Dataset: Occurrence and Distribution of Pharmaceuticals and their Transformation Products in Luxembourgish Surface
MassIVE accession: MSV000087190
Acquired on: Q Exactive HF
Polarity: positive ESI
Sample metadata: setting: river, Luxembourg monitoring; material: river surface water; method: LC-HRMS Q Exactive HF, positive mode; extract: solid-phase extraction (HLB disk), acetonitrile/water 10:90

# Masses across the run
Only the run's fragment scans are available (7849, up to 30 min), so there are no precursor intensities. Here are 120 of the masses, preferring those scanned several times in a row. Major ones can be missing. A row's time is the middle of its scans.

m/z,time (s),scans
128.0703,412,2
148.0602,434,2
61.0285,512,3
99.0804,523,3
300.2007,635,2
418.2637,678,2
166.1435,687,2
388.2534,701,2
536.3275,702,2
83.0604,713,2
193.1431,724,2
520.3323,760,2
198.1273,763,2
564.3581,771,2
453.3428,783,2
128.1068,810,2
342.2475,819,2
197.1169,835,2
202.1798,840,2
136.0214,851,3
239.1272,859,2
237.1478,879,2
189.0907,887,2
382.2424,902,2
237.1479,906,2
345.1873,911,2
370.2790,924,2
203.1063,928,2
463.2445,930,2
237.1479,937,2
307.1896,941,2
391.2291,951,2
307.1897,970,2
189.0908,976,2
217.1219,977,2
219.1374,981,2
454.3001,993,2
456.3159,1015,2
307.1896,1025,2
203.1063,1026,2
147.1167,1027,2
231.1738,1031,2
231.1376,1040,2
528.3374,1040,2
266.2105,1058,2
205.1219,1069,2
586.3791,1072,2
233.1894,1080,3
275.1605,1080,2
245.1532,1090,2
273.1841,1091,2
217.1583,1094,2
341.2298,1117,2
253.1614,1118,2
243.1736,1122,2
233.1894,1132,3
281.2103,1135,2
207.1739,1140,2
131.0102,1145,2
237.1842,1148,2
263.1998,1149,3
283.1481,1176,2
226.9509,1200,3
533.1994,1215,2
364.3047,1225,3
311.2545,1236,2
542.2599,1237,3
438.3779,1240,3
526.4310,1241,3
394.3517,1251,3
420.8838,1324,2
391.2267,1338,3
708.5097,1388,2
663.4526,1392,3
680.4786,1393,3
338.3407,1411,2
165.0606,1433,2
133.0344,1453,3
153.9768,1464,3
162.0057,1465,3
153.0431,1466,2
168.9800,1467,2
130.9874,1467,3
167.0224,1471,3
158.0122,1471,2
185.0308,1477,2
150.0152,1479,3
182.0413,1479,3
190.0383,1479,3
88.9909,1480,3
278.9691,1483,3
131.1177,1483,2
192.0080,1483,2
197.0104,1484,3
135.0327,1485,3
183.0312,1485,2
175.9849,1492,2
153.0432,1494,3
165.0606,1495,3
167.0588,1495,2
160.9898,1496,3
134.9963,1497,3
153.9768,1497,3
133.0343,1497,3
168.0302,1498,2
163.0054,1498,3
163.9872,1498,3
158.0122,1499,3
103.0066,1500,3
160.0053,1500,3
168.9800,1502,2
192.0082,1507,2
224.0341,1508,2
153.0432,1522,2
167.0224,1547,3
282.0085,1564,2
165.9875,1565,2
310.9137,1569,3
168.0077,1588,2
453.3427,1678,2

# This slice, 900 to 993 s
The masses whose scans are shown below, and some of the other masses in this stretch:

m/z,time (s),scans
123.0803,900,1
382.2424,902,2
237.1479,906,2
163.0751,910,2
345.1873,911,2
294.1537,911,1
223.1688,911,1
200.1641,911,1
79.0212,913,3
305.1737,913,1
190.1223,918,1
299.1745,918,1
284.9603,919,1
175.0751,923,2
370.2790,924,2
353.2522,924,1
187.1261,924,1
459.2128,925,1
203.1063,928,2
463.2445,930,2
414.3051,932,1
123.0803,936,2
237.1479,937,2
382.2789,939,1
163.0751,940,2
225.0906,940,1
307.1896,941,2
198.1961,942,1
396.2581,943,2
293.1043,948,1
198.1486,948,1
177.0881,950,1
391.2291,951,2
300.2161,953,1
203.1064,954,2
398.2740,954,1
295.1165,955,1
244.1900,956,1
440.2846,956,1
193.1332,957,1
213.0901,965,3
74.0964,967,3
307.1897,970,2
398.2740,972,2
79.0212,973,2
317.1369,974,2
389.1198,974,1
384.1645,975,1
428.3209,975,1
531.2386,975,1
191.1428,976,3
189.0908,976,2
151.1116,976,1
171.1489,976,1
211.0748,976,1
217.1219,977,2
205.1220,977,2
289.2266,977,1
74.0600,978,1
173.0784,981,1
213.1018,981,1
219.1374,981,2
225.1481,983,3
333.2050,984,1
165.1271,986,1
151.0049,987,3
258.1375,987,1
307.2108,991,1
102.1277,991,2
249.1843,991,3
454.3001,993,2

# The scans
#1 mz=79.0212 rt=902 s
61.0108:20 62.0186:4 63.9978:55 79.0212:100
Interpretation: C2H6OS, seen as [M+H]+; assigned to Dimethyl sulfoxide, C[S+](C)[O-].
Fragment ions:
  m/z 79.0212 C2H7OS+ precursor
  m/z 61.0108 C2H5S+ (loss of H2O)
Possible structures for C2H6OS [M+H]+ (probability):
  Dimethyl sulfoxide, C[S+](C)[O-] (0.90)
  something else (0.10)

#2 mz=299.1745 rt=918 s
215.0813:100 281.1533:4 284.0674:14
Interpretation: Best ion formula, uncertain: C18H23N2O2+.
Fragment ions:
  m/z 215.0813 C12H11N2O2+ (loss of C6H12)

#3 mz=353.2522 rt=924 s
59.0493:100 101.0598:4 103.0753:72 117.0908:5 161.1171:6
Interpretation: C17H37O7+; most likely C17H36O7 as [M+H]+. No structure assigned. Class: Organooxygen compounds.
Fragment ions:
  m/z 161.1171 C8H17O3+ (loss of C9H20O4)
  m/z 117.0908 C6H13O2+
  m/z 103.0753 C5H11O2+
  m/z 101.0598 C5H9O2+
  m/z 59.0493 C3H7O+
Possible structures for C17H36O7 [M+H]+ (probability):
  CC(O)COC(C)COC(C)COC(C)COC(C)COCCO (in silico) (0.06)
  CC(CO)OCC(C)OCC(C)OCC(C)OCC(C)OCCO (in silico) (0.05)
  something else (0.89)

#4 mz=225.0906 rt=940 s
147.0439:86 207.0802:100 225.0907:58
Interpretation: The ion is C15H13O2+.
Fragment ions:
  m/z 225.0907 C15H13O2+ precursor
  m/z 207.0802 C15H11O+ (loss of H2O)
  m/z 147.0439 C9H7O2+ (loss of C6H6)

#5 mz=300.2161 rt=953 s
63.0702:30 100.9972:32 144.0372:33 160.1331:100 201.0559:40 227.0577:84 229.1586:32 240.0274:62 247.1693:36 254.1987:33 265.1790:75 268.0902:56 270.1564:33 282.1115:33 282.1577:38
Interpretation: Best ion formula, uncertain: C16H30NO4+.

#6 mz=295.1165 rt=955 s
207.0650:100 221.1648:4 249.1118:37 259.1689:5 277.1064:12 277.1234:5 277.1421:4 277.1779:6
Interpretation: C15H19O6+; most likely C15H18O6 as [M+H]+. No structure assigned.
Fragment ions:
  m/z 277.1064 C15H17O5+ (loss of H2O)
  m/z 249.1118 C14H17O4+ (loss of CH2O2)
  m/z 207.0650 C11H11O4+ (loss of C4H8O2)
Possible structures for C15H18O6 [M+H]+ (probability):
  COc1c(C)c2c(c(O)c1CCC(C)C(=O)O)C(=O)OC2 (0.34)
  COc1c(CCC(C)C(=O)O)c(O)c(C)c2c1C(=O)OC2 (0.11)
  something else (0.55)

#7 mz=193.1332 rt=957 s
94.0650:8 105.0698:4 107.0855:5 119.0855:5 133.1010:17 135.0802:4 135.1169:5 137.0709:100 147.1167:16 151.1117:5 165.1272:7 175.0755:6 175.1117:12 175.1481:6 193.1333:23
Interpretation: C11H17N2O+; most likely C11H16N2O as [M+H]+. No structure assigned. Class: Benzene and substituted derivatives.
Fragment ions:
  m/z 193.1333 C11H17N2O+ precursor
  m/z 151.1117 C10H15O+ (loss of CH2N2)
  m/z 137.0709 C7H9N2O+ (loss of C4H8)
  m/z 135.1169 C10H15+ (loss of CH2N2O)
  m/z 135.0802 C9H11O+ (loss of C2H6N2)
  m/z 133.1010 C10H13+ (loss of CH4N2O)
  m/z 119.0855 C9H11+ (loss of C2H6N2O)
  m/z 107.0855 C8H11+ (loss of C3H6N2O)
  m/z 105.0698 C8H9+ (loss of C3H8N2O)
  m/z 94.0650 C6H8N+ (loss of C5H9NO)

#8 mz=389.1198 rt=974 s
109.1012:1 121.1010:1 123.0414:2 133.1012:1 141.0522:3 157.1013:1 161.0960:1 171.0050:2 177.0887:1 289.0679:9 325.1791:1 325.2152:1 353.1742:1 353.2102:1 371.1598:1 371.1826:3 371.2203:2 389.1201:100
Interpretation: Best ion formula, uncertain: C18H22NaO8+.
Fragment ions:
  m/z 389.1201 C18H22NaO8+ precursor
  m/z 289.0679 C13H14NaO6+ (loss of C5H8O2)
  m/z 177.0887 C9H14NaO2+
  m/z 161.0960 C11H13O+
  m/z 157.1013 C12H13+
  m/z 141.0522 C5H10NaO3+
  m/z 133.1012 C10H13+
  m/z 123.0414 C5H8NaO2+
  m/z 121.1010 C9H13+
  m/z 109.1012 C8H13+
Possible structures for C18H22O8 [M+Na]+ (probability):
  bis(1-ethoxy-1-oxopropan-2-yl) benzene-1,2-dicarboxylate, CCOC(=O)C(C)OC(=O)c1ccccc1C(=O)OC(C)C(=O)OCC (0.16)
  something else (0.84)

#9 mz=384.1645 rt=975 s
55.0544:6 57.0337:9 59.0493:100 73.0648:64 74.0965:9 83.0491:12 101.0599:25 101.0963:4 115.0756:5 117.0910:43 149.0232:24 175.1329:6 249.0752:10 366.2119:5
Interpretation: Best ion formula, uncertain: C18H26NO8+. Another ion of the same compound would help confirm this.
Fragment ions:
  m/z 249.0752 C13H13O5+ (loss of C5H13NO3)
  m/z 175.1329 C9H19O3+
  m/z 149.0232 C8H5O3+
  m/z 117.0910 C6H13O2+
  m/z 115.0756 C6H11O2+
  m/z 101.0963 C6H13O+
  m/z 101.0599 C5H9O2+
  m/z 83.0491 C5H7O+
  m/z 73.0648 C4H9O+
  m/z 59.0493 C3H7O+
  m/z 57.0337 C3H5O+
  m/z 55.0544 C4H7+

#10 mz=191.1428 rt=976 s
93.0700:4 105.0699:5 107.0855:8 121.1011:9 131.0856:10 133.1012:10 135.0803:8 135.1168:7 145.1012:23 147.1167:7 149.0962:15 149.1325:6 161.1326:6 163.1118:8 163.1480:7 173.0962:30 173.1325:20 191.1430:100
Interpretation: The ion is C13H19O+.
Fragment ions:
  m/z 191.1430 C13H19O+ precursor
  m/z 173.1325 C13H17+ (loss of H2O)
  m/z 163.1480 C12H19+ (loss of CO)
  m/z 163.1118 C11H15O+ (loss of C2H4)
  m/z 161.1326 C12H17+ (loss of CH2O)
  m/z 149.1325 C11H17+ (loss of C2H2O)
  m/z 149.0962 C10H13O+ (loss of C3H6)
  m/z 147.1167 C11H15+ (loss of C2H4O)
  m/z 145.1012 C11H13+ (loss of C2H6O)
  m/z 135.1168 C10H15+ (loss of C3H4O)
  m/z 135.0803 C9H11O+ (loss of C4H8)
  m/z 133.1012 C10H13+ (loss of C3H6O)
  m/z 131.0856 C10H11+ (loss of C3H8O)
  m/z 121.1011 C9H13+ (loss of C4H6O)
  m/z 107.0855 C8H11+ (loss of C5H8O)
  m/z 105.0699 C8H9+ (loss of C5H10O)
  m/z 93.0700 C7H9+ (loss of C6H10O)

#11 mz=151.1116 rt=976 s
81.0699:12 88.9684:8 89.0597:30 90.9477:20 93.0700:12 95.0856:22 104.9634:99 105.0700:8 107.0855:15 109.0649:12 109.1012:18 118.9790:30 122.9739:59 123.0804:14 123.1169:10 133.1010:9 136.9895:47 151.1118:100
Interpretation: Best ion formula, uncertain: C10H15O+. Some main peaks are unassigned, so the spectrum may be mixed.

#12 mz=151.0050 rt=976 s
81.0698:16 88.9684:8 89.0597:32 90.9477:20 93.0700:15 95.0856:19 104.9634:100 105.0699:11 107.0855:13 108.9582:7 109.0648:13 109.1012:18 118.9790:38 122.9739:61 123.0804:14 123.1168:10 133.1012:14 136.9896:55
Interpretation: Reads as inorganic or metal-containing ion.

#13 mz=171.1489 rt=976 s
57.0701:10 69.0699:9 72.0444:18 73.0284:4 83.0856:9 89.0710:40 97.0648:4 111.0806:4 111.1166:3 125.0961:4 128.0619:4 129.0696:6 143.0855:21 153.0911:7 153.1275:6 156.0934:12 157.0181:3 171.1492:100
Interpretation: Tentatively 3-Cyclohexyl-1,1-dimethylurea, CN(C)C(=O)NC1CCCCC1 or a related isomer (C9H18N2O, [M+H]+).
Fragment ions:
  m/z 171.1492 C9H19N2O+ precursor
  m/z 125.0961 C8H13O+ (loss of CH6N2)
  m/z 111.1166 C8H15+ (loss of CH4N2O)
  m/z 111.0806 C7H11O+ (loss of C2H8N2)
  m/z 97.0648 C6H9O+ (loss of C3H10N2)
  m/z 89.0710 C3H9N2O+ (loss of C6H10)
  m/z 83.0856 C6H11+ (loss of C3H8N2O)
  m/z 72.0444 C3H6NO+ (loss of C6H13N)
  m/z 69.0699 C5H9+ (loss of C4H10N2O)
  m/z 57.0701 C4H9+ (loss of C5H10N2O)
Possible structures for C9H18N2O [M+H]+ (probability):
  3-Cyclohexyl-1,1-dimethylurea, CN(C)C(=O)NC1CCCCC1 (0.32)
  something else (0.68)

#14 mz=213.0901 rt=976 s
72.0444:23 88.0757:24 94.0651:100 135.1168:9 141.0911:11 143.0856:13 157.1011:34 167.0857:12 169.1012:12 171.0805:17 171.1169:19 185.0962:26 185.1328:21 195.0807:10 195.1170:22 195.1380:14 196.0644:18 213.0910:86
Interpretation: Best ion formula, uncertain: C14H13O2+. This scan alone may not settle the call.

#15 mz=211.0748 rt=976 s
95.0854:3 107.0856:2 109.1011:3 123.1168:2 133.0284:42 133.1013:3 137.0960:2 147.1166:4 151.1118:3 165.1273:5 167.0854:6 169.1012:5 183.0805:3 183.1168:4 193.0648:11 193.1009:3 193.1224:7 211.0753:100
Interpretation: Tentatively 3 - Phenylphthalide, O=C1OC(c2ccccc2)c2ccccc21 or a related isomer (C14H10O2, [M+H]+).
Fragment ions:
  m/z 211.0753 C14H11O2+ precursor
  m/z 193.0648 C14H9O+ (loss of H2O)
  m/z 183.0805 C13H11O+ (loss of CO)
  m/z 167.0854 C13H11+ (loss of CO2)
  m/z 133.0284 C8H5O2+ (loss of C6H6)
Possible structures for C14H10O2 [M+H]+ (probability):
  3 - Phenylphthalide, O=C1OC(c2ccccc2)c2ccccc21 (0.41)
  something else (0.59)

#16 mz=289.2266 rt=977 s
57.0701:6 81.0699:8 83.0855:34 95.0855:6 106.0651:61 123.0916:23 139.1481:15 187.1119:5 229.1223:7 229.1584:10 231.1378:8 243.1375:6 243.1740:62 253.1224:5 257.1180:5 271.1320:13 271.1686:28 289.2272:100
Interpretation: Best ion formula, uncertain: C18H29N2O+.
Fragment ions:
  m/z 289.2272 C18H29N2O+ precursor
  m/z 243.1740 C17H23O+ (loss of CH6N2)
  m/z 229.1584 C16H21O+ (loss of C2H8N2)
  m/z 187.1119 C13H15O+ (loss of C5H14N2)
  m/z 139.1481 C10H19+ (loss of C8H10N2O)
  m/z 123.0916 C7H11N2+ (loss of C11H18O)
  m/z 106.0651 C7H8N+ (loss of C11H21NO)
  m/z 95.0855 C7H11+ (loss of C11H18N2O)
  m/z 83.0855 C6H11+
  m/z 81.0699 C6H9+
  m/z 57.0701 C4H9+
Possible structures for C18H28N2O [M+H]+ (probability):
  CC1CCC(C(C)C)C(C(=O)NCCc2ccccn2)C1 (0.43)
  something else (0.57)

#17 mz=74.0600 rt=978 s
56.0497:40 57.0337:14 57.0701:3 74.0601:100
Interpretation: Best ion formula, uncertain: C3H8NO+.
Fragment ions:
  m/z 74.0601 C3H8NO+ precursor
  m/z 57.0337 C3H5O+ (loss of NH3)
  m/z 56.0497 C3H6N+ (loss of H2O)
Possible structures for C3H7NO [M+H]+ (probability):
  2-aminoprop-2-en-1-ol, C=C(N)CO (0.15)
  N-Methylacetamide, CNC(C)=O (0.11)
  Propanamide, CCC(N)=O (0.09)
  3-aminoprop-2-en-1-ol, NC=CCO (0.08)
  Aminoacetone, CC(=O)CN (0.07)
  something else (0.50)

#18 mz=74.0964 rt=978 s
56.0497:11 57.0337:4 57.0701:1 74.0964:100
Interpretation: Best ion formula, uncertain: C4H12N+. May be an in-source fragment.

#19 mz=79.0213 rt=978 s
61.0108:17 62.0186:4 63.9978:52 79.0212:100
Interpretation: C2H6OS, seen as [M+H]+; assigned to Dimethyl sulfoxide, C[S+](C)[O-].
Fragment ions:
  m/z 79.0212 C2H7OS+ precursor
  m/z 61.0108 C2H5S+ (loss of H2O)
Possible structures for C2H6OS [M+H]+ (probability):
  Dimethyl sulfoxide, C[S+](C)[O-] (0.90)
  something else (0.10)

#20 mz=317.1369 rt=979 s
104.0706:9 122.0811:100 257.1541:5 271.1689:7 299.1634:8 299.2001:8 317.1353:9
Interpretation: Best ion formula, uncertain: C16H22NaO5+. Another ion of the same compound would help confirm this. Some main peaks are unassigned, so the spectrum may be mixed.

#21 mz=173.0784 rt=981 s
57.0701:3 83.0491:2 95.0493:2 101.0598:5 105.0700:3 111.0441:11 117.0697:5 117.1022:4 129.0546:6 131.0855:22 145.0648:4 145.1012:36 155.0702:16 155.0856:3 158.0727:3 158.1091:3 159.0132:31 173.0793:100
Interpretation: Fragments with one fitting formula: 57.0701 C4H9+. Formula: undetermined. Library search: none.

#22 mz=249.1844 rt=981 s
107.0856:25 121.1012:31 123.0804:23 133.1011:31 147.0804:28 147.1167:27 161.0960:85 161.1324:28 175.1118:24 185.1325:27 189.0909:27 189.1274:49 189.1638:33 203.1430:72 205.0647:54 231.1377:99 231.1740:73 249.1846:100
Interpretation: The ion is C16H25O2+.
Fragment ions:
  m/z 249.1846 C16H25O2+ precursor
  m/z 231.1740 C16H23O+ (loss of H2O)
  m/z 203.1430 C14H19O+ (loss of C2H6O)
  m/z 189.1638 C14H21+ (loss of C2H4O2)
  m/z 189.1274 C13H17O+ (loss of C3H8O)
  m/z 185.1325 C14H17+
  m/z 175.1118 C12H15O+ (loss of C4H10O)
  m/z 161.1324 C12H17+ (loss of C4H8O2)
  m/z 161.0960 C11H13O+ (loss of C5H12O)
  m/z 147.1167 C11H15+ (loss of C5H10O2)
  m/z 147.0804 C10H11O+ (loss of C6H14O)
  m/z 133.1011 C10H13+ (loss of C6H12O2)
  m/z 123.0804 C8H11O+ (loss of C8H14O)
  m/z 121.1012 C9H13+ (loss of C7H12O2)
  m/z 107.0856 C8H11+ (loss of C8H14O2)

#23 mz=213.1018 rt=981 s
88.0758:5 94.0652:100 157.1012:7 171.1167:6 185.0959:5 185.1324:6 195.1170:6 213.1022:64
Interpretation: C13H12N2O, seen as [M+H]+; assigned to 1,3-Diphenylurea, O=C(Nc1ccccc1)Nc1ccccc1.
Fragment ions:
  m/z 213.1022 C13H13N2O+ precursor
  m/z 157.1012 C12H13+ (loss of CN2O)
  m/z 94.0652 C6H8N+ from *Nc1ccccc1
Possible structures for C13H12N2O [M+H]+ (probability):
  1,3-Diphenylurea, O=C(Nc1ccccc1)Nc1ccccc1 (0.94)
  something else (0.06)

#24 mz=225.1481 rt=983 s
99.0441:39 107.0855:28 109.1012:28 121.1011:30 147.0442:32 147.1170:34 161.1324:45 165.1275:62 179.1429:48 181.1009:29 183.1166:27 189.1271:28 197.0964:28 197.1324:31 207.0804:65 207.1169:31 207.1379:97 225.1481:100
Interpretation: C13H21O3+; most likely C13H20O3 as [M+H]+. No structure assigned.
Fragment ions:
  m/z 225.1481 C13H21O3+ precursor
  m/z 207.1379 C13H19O2+ (loss of H2O)
  m/z 189.1271 C13H17O+ (loss of 2 H2O)
  m/z 179.1429 C12H19O+ (loss of CH2O2)
  m/z 165.1275 C11H17O+ (loss of C2H4O2)
  m/z 161.1324 C12H17+ (loss of CH2O2 + H2O)
  m/z 147.1170 C11H15+ (loss of C2H6O3)
  m/z 121.1011 C9H13+ (loss of C4H8O3)
  m/z 109.1012 C8H13+ (loss of C5H8O3)
  m/z 107.0855 C8H11+ (loss of C5H10O3)
  m/z 99.0441 C5H7O2+ (loss of C8H14O)

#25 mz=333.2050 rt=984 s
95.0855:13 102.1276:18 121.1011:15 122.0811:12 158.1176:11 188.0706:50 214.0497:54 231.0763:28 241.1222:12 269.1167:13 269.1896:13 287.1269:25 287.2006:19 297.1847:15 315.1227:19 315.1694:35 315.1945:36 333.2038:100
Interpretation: C20H29O4+; most likely C20H28O4 as [M+H]+. No structure assigned.

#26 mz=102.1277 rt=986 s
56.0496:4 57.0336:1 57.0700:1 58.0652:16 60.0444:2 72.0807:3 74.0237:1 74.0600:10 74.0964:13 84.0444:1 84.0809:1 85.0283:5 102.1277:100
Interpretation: [M+H]+ of C6H15N; best candidate, uncertain: Triethylamine, CCN(CC)CC.
Fragment ions:
  m/z 102.1277 C6H16N+ precursor
  m/z 74.0964 C4H12N+ (loss of C2H4)
  m/z 72.0807 C4H10N+ (loss of C2H6)
  m/z 58.0652 C3H8N+ (loss of C3H8)
  m/z 57.0700 C4H9+ (loss of C2H7N)
Possible structures for C6H15N [M+H]+ (probability):
  Triethylamine, CCN(CC)CC (0.56)
  something else (0.44)

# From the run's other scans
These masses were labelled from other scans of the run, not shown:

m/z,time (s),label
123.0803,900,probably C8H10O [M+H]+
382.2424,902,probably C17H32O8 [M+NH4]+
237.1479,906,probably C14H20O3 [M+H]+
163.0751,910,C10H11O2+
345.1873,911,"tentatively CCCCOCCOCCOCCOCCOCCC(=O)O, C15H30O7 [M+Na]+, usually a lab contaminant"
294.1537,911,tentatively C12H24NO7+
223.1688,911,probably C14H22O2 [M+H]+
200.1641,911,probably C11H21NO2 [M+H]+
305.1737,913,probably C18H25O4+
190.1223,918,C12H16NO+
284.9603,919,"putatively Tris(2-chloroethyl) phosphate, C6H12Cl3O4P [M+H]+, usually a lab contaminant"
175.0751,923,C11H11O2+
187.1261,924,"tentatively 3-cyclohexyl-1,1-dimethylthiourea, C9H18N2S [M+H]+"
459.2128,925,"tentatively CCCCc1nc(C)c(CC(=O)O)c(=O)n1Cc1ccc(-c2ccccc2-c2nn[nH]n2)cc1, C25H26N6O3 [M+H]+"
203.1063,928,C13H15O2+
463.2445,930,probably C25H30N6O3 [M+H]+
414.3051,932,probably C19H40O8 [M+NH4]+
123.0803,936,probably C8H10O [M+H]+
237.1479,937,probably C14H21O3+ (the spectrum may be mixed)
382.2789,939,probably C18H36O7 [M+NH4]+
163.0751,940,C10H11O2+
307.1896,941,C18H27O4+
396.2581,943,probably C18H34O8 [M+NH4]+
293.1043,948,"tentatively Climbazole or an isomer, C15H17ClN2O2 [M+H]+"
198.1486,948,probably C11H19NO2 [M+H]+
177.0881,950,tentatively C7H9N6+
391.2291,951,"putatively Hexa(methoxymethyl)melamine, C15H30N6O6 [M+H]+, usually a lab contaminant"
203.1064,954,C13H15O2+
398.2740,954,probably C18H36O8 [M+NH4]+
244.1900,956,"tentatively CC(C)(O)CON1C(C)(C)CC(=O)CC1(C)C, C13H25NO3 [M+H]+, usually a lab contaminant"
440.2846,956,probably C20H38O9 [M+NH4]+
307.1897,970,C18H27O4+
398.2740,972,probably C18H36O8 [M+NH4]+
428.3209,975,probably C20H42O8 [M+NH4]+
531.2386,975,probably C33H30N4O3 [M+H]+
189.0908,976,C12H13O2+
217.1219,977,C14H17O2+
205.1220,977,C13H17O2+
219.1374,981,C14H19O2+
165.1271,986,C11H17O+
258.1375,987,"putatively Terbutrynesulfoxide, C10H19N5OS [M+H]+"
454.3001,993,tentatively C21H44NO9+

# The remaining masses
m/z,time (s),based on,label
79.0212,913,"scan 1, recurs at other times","Dimethyl sulfoxide, C2H6OS [M+H]+, usually a lab contaminant (perhaps background, or a peak's tail)"
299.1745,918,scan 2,tentatively C18H23N2O2+
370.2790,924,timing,probably [M+NH4]+ of the molecule that gives 353.2522 (C17H36O7)
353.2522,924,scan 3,probably C17H36O7 [M+H]+
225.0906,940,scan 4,C15H13O2+
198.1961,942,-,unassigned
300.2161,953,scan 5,tentatively C16H30NO4+
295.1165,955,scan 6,probably C15H18O6 [M+H]+
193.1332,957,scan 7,probably C11H16N2O [M+H]+
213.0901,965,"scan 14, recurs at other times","tentatively C14H13O2+ (perhaps background, or a peak's tail)"
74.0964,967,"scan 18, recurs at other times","tentatively C4H12N+ (perhaps background, or a peak's tail)"
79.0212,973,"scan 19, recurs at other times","Dimethyl sulfoxide, C2H6OS [M+H]+, usually a lab contaminant (perhaps background, or a peak's tail)"
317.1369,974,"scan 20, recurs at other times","tentatively C16H22NaO5+ (the spectrum may be mixed) (perhaps background, or a peak's tail)"
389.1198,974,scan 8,tentatively C18H22NaO8+
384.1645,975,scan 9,tentatively C18H26NO8+
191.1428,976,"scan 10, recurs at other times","C13H19O+ (perhaps background, or a peak's tail)"
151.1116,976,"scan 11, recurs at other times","tentatively C10H15O+ (the spectrum may be mixed) (perhaps background, or a peak's tail)"
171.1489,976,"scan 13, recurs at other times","tentatively 3-Cyclohexyl-1,1-dimethylurea or an isomer, C9H18N2O [M+H]+ (perhaps background, or a peak's tail)"
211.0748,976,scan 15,"tentatively 3 - Phenylphthalide or an isomer, C14H10O2 [M+H]+"
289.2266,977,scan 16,tentatively C18H29N2O+
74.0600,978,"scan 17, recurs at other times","tentatively C3H8NO+ (perhaps background, or a peak's tail)"
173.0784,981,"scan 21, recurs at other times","unassigned (perhaps background, or a peak's tail)"
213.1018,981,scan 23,"1,3-Diphenylurea, C13H12N2O [M+H]+, usually a lab contaminant"
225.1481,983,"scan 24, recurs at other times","probably C13H20O3 [M+H]+ (perhaps background, or a peak's tail)"
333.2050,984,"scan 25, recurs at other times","probably C20H28O4 [M+H]+ (perhaps background, or a peak's tail)"
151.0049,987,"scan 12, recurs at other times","probably an inorganic or metal-containing ion (perhaps background, or a peak's tail)"
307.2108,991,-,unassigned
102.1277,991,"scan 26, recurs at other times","tentatively Triethylamine, C6H15N [M+H]+, usually a lab contaminant (perhaps background, or a peak's tail)"
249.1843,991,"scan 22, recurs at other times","C16H25O2+ (perhaps background, or a peak's tail)"

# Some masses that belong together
- At 924 s, 2 masses probably come from one molecule, C17H36O7: 353.2522 [M+H]+ and 370.2790 [M+NH4]+.